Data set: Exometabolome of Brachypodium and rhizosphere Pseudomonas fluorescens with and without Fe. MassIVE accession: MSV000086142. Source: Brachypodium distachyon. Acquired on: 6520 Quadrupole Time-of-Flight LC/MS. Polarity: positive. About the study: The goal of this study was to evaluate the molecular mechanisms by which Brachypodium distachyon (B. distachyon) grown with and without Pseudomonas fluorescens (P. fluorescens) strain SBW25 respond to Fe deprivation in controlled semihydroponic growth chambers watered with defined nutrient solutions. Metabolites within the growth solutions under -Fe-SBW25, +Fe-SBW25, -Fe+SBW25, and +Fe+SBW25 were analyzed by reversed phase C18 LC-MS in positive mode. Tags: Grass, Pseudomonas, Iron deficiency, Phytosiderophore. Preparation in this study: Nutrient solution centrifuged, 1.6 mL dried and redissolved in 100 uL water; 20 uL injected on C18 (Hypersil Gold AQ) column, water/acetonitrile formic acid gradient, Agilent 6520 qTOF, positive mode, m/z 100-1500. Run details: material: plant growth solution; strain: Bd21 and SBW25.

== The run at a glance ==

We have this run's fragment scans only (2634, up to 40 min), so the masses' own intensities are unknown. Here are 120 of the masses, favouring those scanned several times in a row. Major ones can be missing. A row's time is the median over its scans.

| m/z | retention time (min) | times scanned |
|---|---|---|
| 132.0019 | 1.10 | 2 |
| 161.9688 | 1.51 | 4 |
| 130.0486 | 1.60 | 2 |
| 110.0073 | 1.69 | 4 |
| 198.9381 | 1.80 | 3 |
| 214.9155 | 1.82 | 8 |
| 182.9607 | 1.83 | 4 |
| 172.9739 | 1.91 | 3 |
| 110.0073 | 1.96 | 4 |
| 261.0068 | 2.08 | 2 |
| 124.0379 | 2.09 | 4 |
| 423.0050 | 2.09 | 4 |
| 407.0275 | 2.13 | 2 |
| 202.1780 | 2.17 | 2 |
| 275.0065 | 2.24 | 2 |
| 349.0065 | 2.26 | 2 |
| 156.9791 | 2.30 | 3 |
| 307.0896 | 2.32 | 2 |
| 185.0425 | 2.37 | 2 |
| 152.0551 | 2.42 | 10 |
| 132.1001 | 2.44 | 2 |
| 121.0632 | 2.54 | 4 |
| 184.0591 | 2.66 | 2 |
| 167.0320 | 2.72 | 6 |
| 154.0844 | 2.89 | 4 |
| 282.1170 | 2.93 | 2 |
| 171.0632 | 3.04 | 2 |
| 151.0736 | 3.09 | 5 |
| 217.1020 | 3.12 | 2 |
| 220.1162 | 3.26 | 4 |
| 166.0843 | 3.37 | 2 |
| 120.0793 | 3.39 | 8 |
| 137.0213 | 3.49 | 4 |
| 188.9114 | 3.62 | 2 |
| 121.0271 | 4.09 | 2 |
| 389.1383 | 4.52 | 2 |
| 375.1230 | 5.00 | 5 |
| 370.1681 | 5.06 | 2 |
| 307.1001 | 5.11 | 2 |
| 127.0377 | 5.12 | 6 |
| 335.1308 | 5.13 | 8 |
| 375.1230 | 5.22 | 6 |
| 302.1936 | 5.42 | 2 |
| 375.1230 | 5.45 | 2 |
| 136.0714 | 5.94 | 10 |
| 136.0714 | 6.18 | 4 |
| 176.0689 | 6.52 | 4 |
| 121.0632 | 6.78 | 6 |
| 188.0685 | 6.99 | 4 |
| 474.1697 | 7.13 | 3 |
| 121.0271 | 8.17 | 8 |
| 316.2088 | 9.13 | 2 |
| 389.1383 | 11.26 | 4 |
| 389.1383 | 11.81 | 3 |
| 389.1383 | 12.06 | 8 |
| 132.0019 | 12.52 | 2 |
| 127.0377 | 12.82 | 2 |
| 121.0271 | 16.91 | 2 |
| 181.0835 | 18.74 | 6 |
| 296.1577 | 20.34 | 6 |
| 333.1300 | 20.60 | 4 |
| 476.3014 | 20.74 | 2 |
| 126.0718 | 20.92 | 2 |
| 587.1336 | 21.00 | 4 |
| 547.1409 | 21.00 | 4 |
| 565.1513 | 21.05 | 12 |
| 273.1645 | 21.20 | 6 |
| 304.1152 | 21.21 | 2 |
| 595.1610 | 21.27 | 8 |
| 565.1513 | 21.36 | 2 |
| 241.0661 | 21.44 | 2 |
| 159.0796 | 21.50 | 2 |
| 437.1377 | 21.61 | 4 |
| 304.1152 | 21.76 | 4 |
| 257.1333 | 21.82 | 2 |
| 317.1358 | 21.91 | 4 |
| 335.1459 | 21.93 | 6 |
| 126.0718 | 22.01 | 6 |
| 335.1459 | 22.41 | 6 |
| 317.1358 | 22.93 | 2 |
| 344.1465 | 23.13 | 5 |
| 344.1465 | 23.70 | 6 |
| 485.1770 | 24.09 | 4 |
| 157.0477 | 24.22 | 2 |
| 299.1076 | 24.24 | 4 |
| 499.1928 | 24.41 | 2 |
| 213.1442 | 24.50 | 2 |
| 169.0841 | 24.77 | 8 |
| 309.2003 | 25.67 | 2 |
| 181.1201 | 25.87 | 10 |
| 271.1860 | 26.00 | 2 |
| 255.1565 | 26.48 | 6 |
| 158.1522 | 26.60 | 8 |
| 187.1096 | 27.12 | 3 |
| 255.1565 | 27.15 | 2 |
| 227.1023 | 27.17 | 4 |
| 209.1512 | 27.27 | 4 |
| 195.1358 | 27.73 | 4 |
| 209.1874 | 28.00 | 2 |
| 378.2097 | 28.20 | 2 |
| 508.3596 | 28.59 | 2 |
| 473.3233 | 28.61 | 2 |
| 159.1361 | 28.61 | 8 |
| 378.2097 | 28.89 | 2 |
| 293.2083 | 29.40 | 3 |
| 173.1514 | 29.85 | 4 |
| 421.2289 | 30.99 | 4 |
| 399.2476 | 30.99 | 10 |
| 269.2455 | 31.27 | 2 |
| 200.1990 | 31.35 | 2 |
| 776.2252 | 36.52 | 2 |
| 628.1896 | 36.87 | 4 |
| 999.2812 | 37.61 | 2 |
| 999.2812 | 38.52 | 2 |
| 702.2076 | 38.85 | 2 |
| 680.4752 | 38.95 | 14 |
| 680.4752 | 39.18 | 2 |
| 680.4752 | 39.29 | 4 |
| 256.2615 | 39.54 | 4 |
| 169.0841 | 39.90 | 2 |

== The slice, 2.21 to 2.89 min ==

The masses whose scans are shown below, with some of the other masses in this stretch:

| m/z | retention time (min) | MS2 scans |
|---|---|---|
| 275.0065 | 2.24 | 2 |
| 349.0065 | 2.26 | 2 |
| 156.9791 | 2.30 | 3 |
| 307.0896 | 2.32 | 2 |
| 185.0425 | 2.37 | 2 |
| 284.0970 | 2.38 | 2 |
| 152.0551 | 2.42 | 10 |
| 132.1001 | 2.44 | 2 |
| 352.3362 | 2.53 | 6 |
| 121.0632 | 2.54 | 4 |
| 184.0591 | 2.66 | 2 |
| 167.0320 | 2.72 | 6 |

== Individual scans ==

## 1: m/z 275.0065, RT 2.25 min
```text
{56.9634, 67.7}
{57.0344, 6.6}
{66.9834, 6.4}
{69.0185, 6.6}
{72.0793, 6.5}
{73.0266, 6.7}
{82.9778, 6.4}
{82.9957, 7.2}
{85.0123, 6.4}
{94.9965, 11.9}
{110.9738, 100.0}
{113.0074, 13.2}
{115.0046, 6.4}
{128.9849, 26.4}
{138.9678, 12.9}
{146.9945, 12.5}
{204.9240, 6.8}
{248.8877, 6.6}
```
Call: By mass alone: 72.0793 C4H10N+. Formula: undetermined. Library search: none.

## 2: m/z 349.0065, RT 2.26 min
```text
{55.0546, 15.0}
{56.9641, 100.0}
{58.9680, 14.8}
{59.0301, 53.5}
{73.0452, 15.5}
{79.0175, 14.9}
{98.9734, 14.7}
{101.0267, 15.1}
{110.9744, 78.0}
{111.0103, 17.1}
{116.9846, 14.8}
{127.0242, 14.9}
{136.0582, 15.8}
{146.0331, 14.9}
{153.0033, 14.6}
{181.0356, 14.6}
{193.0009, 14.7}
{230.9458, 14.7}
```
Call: By mass alone: 79.0175 C5H3O+, 55.0546 C4H7+. Formula: undetermined. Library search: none.

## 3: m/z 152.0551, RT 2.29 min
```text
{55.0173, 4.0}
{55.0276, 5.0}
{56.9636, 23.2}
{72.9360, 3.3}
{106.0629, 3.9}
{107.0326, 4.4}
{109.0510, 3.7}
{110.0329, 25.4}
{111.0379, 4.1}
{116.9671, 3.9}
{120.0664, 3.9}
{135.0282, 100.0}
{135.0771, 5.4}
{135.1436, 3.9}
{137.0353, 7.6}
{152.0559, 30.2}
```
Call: Composition C5H6N5O+; not identified further. This scan alone may not settle the call. (p = 0.97).
Fragment ions: 152.0559 precursor; 135.0282 C5H3N4O+ (loss of NH3); 110.0329 C4H4N3O+ (loss of CH2N2); 55.0276 C2H3N2+ (loss of C3H3N3O)

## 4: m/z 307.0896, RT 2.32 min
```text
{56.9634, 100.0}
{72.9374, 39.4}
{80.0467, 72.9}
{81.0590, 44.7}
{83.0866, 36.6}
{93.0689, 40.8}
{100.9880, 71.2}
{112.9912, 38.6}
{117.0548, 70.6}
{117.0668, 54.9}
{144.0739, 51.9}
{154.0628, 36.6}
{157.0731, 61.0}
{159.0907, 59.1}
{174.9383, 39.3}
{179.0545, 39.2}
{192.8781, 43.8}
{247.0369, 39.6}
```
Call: By mass alone: 93.0689 C7H9+. Formula: undetermined. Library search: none.

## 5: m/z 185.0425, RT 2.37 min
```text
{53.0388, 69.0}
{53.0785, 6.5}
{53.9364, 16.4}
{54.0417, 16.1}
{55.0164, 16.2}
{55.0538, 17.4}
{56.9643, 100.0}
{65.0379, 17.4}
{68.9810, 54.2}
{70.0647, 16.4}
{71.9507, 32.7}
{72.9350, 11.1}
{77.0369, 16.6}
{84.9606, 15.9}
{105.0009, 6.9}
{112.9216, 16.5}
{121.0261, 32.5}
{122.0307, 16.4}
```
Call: Losses from the precursor: CH2O2 + H2O to 121.0261. By mass alone: 65.0379 C5H5+, 55.0538 C4H7+, 55.0164 C3H3O+, 53.0388 C4H5+. Formula: undetermined. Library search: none.

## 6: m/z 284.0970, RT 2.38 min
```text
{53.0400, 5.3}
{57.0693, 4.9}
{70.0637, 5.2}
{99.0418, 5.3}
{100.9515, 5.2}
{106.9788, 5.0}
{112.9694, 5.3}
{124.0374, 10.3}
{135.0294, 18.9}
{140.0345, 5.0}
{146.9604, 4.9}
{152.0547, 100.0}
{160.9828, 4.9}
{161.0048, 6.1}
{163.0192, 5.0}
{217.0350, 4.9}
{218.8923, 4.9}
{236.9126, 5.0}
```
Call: Likely formula C10H13N5O5 ([M+H]+, ion C10H14N5O5+). (p = 0.81).
Fragment ions: 217.0350 C9H5N4O3+; 135.0294 C5H3N4O+ (loss of C5H11NO4); 124.0374 C6H6NO2+ (loss of C4H8N4O3); 70.0637 C4H8N+; 57.0693 C4H9+

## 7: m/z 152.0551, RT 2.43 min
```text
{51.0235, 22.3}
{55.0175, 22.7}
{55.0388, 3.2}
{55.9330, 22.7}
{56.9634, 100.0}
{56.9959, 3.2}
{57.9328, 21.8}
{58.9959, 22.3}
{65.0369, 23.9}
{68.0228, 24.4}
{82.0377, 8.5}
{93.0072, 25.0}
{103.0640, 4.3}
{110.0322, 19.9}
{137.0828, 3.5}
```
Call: Tentative composition C5H6N5O+. Much of the strong signal is not assigned to this ion.

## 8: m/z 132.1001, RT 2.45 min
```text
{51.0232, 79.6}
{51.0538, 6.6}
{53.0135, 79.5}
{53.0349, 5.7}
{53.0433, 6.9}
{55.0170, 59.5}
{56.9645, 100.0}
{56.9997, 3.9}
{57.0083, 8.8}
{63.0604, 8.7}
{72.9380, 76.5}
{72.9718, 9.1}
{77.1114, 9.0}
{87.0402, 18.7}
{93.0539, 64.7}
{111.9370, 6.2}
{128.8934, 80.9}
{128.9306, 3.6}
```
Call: Tentative composition C6H14NO2+. This ion alone may not settle the call. Much of the strong signal is not assigned to this ion.

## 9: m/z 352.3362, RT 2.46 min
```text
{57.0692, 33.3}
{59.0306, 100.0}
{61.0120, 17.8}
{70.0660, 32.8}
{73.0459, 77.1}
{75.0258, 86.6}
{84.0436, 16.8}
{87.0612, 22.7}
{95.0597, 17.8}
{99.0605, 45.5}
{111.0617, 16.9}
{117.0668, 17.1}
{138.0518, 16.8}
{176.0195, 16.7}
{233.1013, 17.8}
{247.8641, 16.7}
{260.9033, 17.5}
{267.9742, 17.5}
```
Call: By mass alone: 95.0597 C5H7N2+, 84.0436 C4H6NO+, 57.0692 C4H9+. Formula: undetermined. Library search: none.

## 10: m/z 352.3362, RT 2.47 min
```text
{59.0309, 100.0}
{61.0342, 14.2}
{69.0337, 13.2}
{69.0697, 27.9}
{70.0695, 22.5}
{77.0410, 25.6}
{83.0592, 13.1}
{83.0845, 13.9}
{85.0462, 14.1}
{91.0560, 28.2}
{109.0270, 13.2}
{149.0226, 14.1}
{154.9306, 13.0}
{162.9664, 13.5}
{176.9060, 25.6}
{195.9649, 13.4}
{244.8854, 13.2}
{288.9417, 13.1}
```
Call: By mass alone: 83.0845 C6H11+, 83.0592 C4H7N2+, 69.0697 C5H9+, 69.0337 C4H5O+. Formula: undetermined. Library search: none.

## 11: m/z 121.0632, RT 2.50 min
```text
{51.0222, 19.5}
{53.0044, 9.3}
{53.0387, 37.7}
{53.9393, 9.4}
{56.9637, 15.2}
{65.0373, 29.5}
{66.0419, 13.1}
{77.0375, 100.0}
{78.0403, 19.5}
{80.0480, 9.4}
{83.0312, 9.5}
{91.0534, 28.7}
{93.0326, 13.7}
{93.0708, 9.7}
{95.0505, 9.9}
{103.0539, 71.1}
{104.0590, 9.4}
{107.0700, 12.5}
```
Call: Tentative composition C8H9O+. This scan alone may not settle the call. (p = 0.87).
Fragment ions: 103.0539 C8H7+ (loss of H2O); 93.0326 C6H5O+ (loss of C2H4); 91.0534 C7H7+ (loss of CH2O); 77.0375 C6H5+ (loss of C2H4O); 65.0373 C5H5+ (loss of C3H4O); 53.0387 C4H5+ (loss of C4H4O); 51.0222 C4H3+ (loss of C4H6O)

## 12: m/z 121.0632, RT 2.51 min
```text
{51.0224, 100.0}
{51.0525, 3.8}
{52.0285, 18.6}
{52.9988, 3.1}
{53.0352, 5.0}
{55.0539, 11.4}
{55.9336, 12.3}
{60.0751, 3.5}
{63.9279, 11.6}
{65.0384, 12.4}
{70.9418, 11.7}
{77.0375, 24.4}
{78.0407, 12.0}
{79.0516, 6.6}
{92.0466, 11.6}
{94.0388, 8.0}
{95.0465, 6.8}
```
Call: Tentative composition C8H9O+. (p = 0.81).
Fragment ions: 77.0375 C6H5+ (loss of C2H4O); 65.0384 C5H5+ (loss of C3H4O); 55.0539 C4H7+ (loss of C4H2O); 51.0224 C4H3+ (loss of C4H6O)

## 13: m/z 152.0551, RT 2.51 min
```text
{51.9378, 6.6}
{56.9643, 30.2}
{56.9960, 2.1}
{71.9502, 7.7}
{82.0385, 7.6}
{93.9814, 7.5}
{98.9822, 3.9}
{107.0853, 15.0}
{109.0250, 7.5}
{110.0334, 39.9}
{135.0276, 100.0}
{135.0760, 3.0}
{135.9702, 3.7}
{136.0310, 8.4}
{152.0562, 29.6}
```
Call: Composition C5H6N5O+; not identified further. This scan alone may not settle the call.

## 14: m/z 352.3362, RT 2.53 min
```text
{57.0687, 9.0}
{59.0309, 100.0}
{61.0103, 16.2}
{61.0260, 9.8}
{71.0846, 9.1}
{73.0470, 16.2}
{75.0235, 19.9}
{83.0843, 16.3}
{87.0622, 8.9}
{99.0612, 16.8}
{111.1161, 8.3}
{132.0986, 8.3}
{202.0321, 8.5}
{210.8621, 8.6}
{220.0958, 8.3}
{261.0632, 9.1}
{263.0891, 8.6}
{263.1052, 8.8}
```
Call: By mass alone: 111.1161 C8H15+, 83.0843 C6H11+, 71.0846 C5H11+, 57.0687 C4H9+. Formula: undetermined. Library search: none.

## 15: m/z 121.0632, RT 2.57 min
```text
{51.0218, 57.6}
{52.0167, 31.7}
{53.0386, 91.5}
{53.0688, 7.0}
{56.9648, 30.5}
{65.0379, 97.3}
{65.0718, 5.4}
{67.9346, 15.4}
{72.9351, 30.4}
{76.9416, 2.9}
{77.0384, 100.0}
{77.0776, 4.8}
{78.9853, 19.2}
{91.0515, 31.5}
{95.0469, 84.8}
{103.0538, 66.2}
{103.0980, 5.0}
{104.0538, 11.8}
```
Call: Tentative composition C8H9O+. This scan alone may not settle the call. (p = 0.86).
Fragment ions: 103.0538 C8H7+ (loss of H2O); 77.0384 C6H5+ (loss of C2H4O); 65.0379 C5H5+ (loss of C3H4O); 53.0386 C4H5+ (loss of C4H4O); 51.0218 C4H3+ (loss of C4H6O)

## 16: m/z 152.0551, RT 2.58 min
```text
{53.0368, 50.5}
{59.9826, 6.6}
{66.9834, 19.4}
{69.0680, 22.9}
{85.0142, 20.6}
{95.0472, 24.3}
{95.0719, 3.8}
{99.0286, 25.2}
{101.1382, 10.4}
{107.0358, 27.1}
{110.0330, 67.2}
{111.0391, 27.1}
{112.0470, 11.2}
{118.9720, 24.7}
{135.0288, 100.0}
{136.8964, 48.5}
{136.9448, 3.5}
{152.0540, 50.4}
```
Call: Composition C5H6N5O+; not identified further.

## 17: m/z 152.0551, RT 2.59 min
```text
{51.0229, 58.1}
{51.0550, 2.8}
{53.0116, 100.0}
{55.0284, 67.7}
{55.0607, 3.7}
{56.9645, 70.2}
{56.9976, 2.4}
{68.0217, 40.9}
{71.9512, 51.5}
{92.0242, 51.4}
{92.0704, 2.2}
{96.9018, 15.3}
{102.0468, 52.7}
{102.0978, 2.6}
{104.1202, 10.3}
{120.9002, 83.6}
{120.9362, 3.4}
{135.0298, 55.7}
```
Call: Composition C5H6N5O+; not identified further. Much of the strong signal is not assigned to this ion.

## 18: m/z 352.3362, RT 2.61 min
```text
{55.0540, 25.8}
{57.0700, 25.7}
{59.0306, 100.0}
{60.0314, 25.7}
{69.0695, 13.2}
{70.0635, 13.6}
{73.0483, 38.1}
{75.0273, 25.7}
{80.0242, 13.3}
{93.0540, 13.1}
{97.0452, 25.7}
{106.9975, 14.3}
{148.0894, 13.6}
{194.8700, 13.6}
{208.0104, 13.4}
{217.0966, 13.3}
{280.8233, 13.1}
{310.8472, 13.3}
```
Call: By mass alone: 93.0540 C3H9O3+, 70.0635 C4H8N+, 69.0695 C5H9+, 57.0700 C4H9+, 55.0540 C4H7+. Formula: undetermined. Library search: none.

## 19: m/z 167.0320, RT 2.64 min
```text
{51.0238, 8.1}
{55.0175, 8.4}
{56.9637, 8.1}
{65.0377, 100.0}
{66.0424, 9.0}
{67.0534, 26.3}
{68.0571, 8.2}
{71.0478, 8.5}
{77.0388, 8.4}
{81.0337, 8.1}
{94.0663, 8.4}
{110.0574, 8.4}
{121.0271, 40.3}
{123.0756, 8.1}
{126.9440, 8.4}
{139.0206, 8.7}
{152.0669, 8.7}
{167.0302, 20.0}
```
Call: Likely formula C8H6O4 ([M+H]+, ion C8H7O4+). (p = 0.82).
Fragment ions: 121.0271 C7H5O2+ (loss of CH2O2); 81.0337 C5H5O+ (loss of C3H2O3); 77.0388 C6H5+ (loss of C2H2O4); 67.0534 C5H7+ (loss of C3O4); 65.0377 C5H5+ (loss of C3H2O4); 55.0175 C3H3O+ (loss of C5H4O3)

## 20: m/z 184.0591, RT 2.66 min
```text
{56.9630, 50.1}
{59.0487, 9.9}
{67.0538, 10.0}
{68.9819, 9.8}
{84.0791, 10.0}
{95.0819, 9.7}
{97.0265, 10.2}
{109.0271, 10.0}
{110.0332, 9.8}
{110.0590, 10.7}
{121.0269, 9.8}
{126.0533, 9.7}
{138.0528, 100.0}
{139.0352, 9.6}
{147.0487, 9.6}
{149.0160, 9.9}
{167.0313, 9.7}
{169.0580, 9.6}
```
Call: Elutes with scan 19, and together they fit one molecule, C8H6O4, as [M+H]+ there and [M+NH4]+ here. The ion is then C8H10NO4+.
Fragment ions: 138.0528 C7H8NO2+ (loss of CH2O2); 126.0533 C6H8NO2+ (loss of C2H2O2); 121.0269 C7H5O2+ (loss of CH5NO2); 110.0590 C6H8NO+ (loss of C2H2O3); 109.0271 C6H5O2+ (loss of C2H5NO2); 84.0791 C5H10N+ (loss of C3O4); 67.0538 C5H7+ (loss of C3H3NO4); 59.0487 C3H7O+ (loss of C5H3NO3)
Ranked candidates for C8H9NO4 [M+H]+: Dihydroxyphenylglycine, NC(C(=O)O)c1cc(O)cc(O)c1: 0.23; 2-(4-hydroxy-3-methyl-6-oxo-1H-pyridin-2-yl)acetic acid, Cc1c(O)cc(O)nc1CC(=O)O: 0.06; something else: 0.71

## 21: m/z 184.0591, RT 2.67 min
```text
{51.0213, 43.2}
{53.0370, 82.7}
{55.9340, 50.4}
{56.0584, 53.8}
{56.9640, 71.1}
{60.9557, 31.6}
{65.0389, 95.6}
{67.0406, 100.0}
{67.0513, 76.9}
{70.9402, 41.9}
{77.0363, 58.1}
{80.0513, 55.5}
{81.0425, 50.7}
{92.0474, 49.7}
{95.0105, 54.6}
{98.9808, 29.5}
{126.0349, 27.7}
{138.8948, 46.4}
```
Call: Appears at about the same time as scan 19, and the two masses fit one molecule, C8H6O4, as [M+H]+ there and [M+NH4]+ here. That would make the ion C8H10NO4+.

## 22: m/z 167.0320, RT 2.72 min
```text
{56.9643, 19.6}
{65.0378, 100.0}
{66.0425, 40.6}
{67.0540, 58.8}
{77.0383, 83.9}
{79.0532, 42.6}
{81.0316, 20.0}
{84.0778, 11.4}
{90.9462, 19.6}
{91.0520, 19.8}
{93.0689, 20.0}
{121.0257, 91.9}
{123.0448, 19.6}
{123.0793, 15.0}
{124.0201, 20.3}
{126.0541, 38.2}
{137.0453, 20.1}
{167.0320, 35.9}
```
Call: Likely formula C8H6O4 ([M+H]+, ion C8H7O4+).

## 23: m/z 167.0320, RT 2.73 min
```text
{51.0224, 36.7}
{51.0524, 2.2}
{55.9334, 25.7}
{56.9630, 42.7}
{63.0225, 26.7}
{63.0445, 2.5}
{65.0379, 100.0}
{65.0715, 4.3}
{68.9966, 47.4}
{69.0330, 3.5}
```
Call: Tentative composition C8H7O4+. This scan alone may not settle the call. (p = 0.82).
Fragment ions: 68.9966 C3HO2+ (loss of C5H6O2); 65.0379 C5H5+ (loss of C3H2O4); 63.0225 C5H3+ (loss of C3H4O4); 51.0224 C4H3+ (loss of C4H4O4)

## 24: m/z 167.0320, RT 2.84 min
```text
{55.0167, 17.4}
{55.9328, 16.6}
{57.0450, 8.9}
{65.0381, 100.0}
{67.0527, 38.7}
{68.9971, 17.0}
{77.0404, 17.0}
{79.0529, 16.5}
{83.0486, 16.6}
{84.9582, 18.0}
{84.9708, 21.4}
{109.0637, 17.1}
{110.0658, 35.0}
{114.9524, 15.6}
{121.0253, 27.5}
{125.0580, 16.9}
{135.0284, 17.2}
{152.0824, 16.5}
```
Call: Likely formula C8H6O4 ([M+H]+, ion C8H7O4+).

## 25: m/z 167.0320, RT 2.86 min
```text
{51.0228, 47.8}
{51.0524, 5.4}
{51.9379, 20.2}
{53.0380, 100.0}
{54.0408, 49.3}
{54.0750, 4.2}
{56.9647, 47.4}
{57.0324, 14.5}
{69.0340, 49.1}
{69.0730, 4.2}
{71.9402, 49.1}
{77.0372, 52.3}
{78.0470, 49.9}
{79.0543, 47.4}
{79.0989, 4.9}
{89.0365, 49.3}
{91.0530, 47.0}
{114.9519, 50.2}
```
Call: Likely formula C8H6O4 ([M+H]+, ion C8H7O4+). This scan alone may not settle the call. (p = 0.72).
Fragment ions: 79.0543 C6H7+ (loss of C2O4); 77.0372 C6H5+ (loss of C2H2O4); 69.0340 C4H5O+ (loss of C4H2O3); 53.0380 C4H5+ (loss of C4H2O4); 51.0228 C4H3+ (loss of C4H4O4)

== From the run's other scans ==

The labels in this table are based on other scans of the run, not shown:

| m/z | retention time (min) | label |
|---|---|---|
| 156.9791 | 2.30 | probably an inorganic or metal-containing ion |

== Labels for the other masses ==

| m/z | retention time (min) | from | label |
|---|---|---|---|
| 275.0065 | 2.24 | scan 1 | unlabelled |
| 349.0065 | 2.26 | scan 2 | unlabelled |
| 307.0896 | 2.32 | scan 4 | unlabelled |
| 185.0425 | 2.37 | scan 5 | unlabelled |
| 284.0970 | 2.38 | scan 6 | probably C10H13N5O5 [M+H]+ |
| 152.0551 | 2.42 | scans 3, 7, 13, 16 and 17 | probably C5H6N5O+ |
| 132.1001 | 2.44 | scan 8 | tentatively C6H14NO2+ (the spectrum may be mixed) |
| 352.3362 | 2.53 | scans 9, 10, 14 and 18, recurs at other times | unlabelled (perhaps background, or a peak's tail) |
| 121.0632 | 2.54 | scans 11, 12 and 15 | tentatively C8H9O+ |
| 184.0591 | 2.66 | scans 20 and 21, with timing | probably [M+NH4]+ of the molecule that gives 167.0320 (C8H6O4) |
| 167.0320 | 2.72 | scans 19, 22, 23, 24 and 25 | probably C8H6O4 [M+H]+ |

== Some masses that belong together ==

- At 2.72 min, 2 masses probably come from one molecule, C8H6O4: 167.0320 [M+H]+ and 184.0591 [M+NH4]+.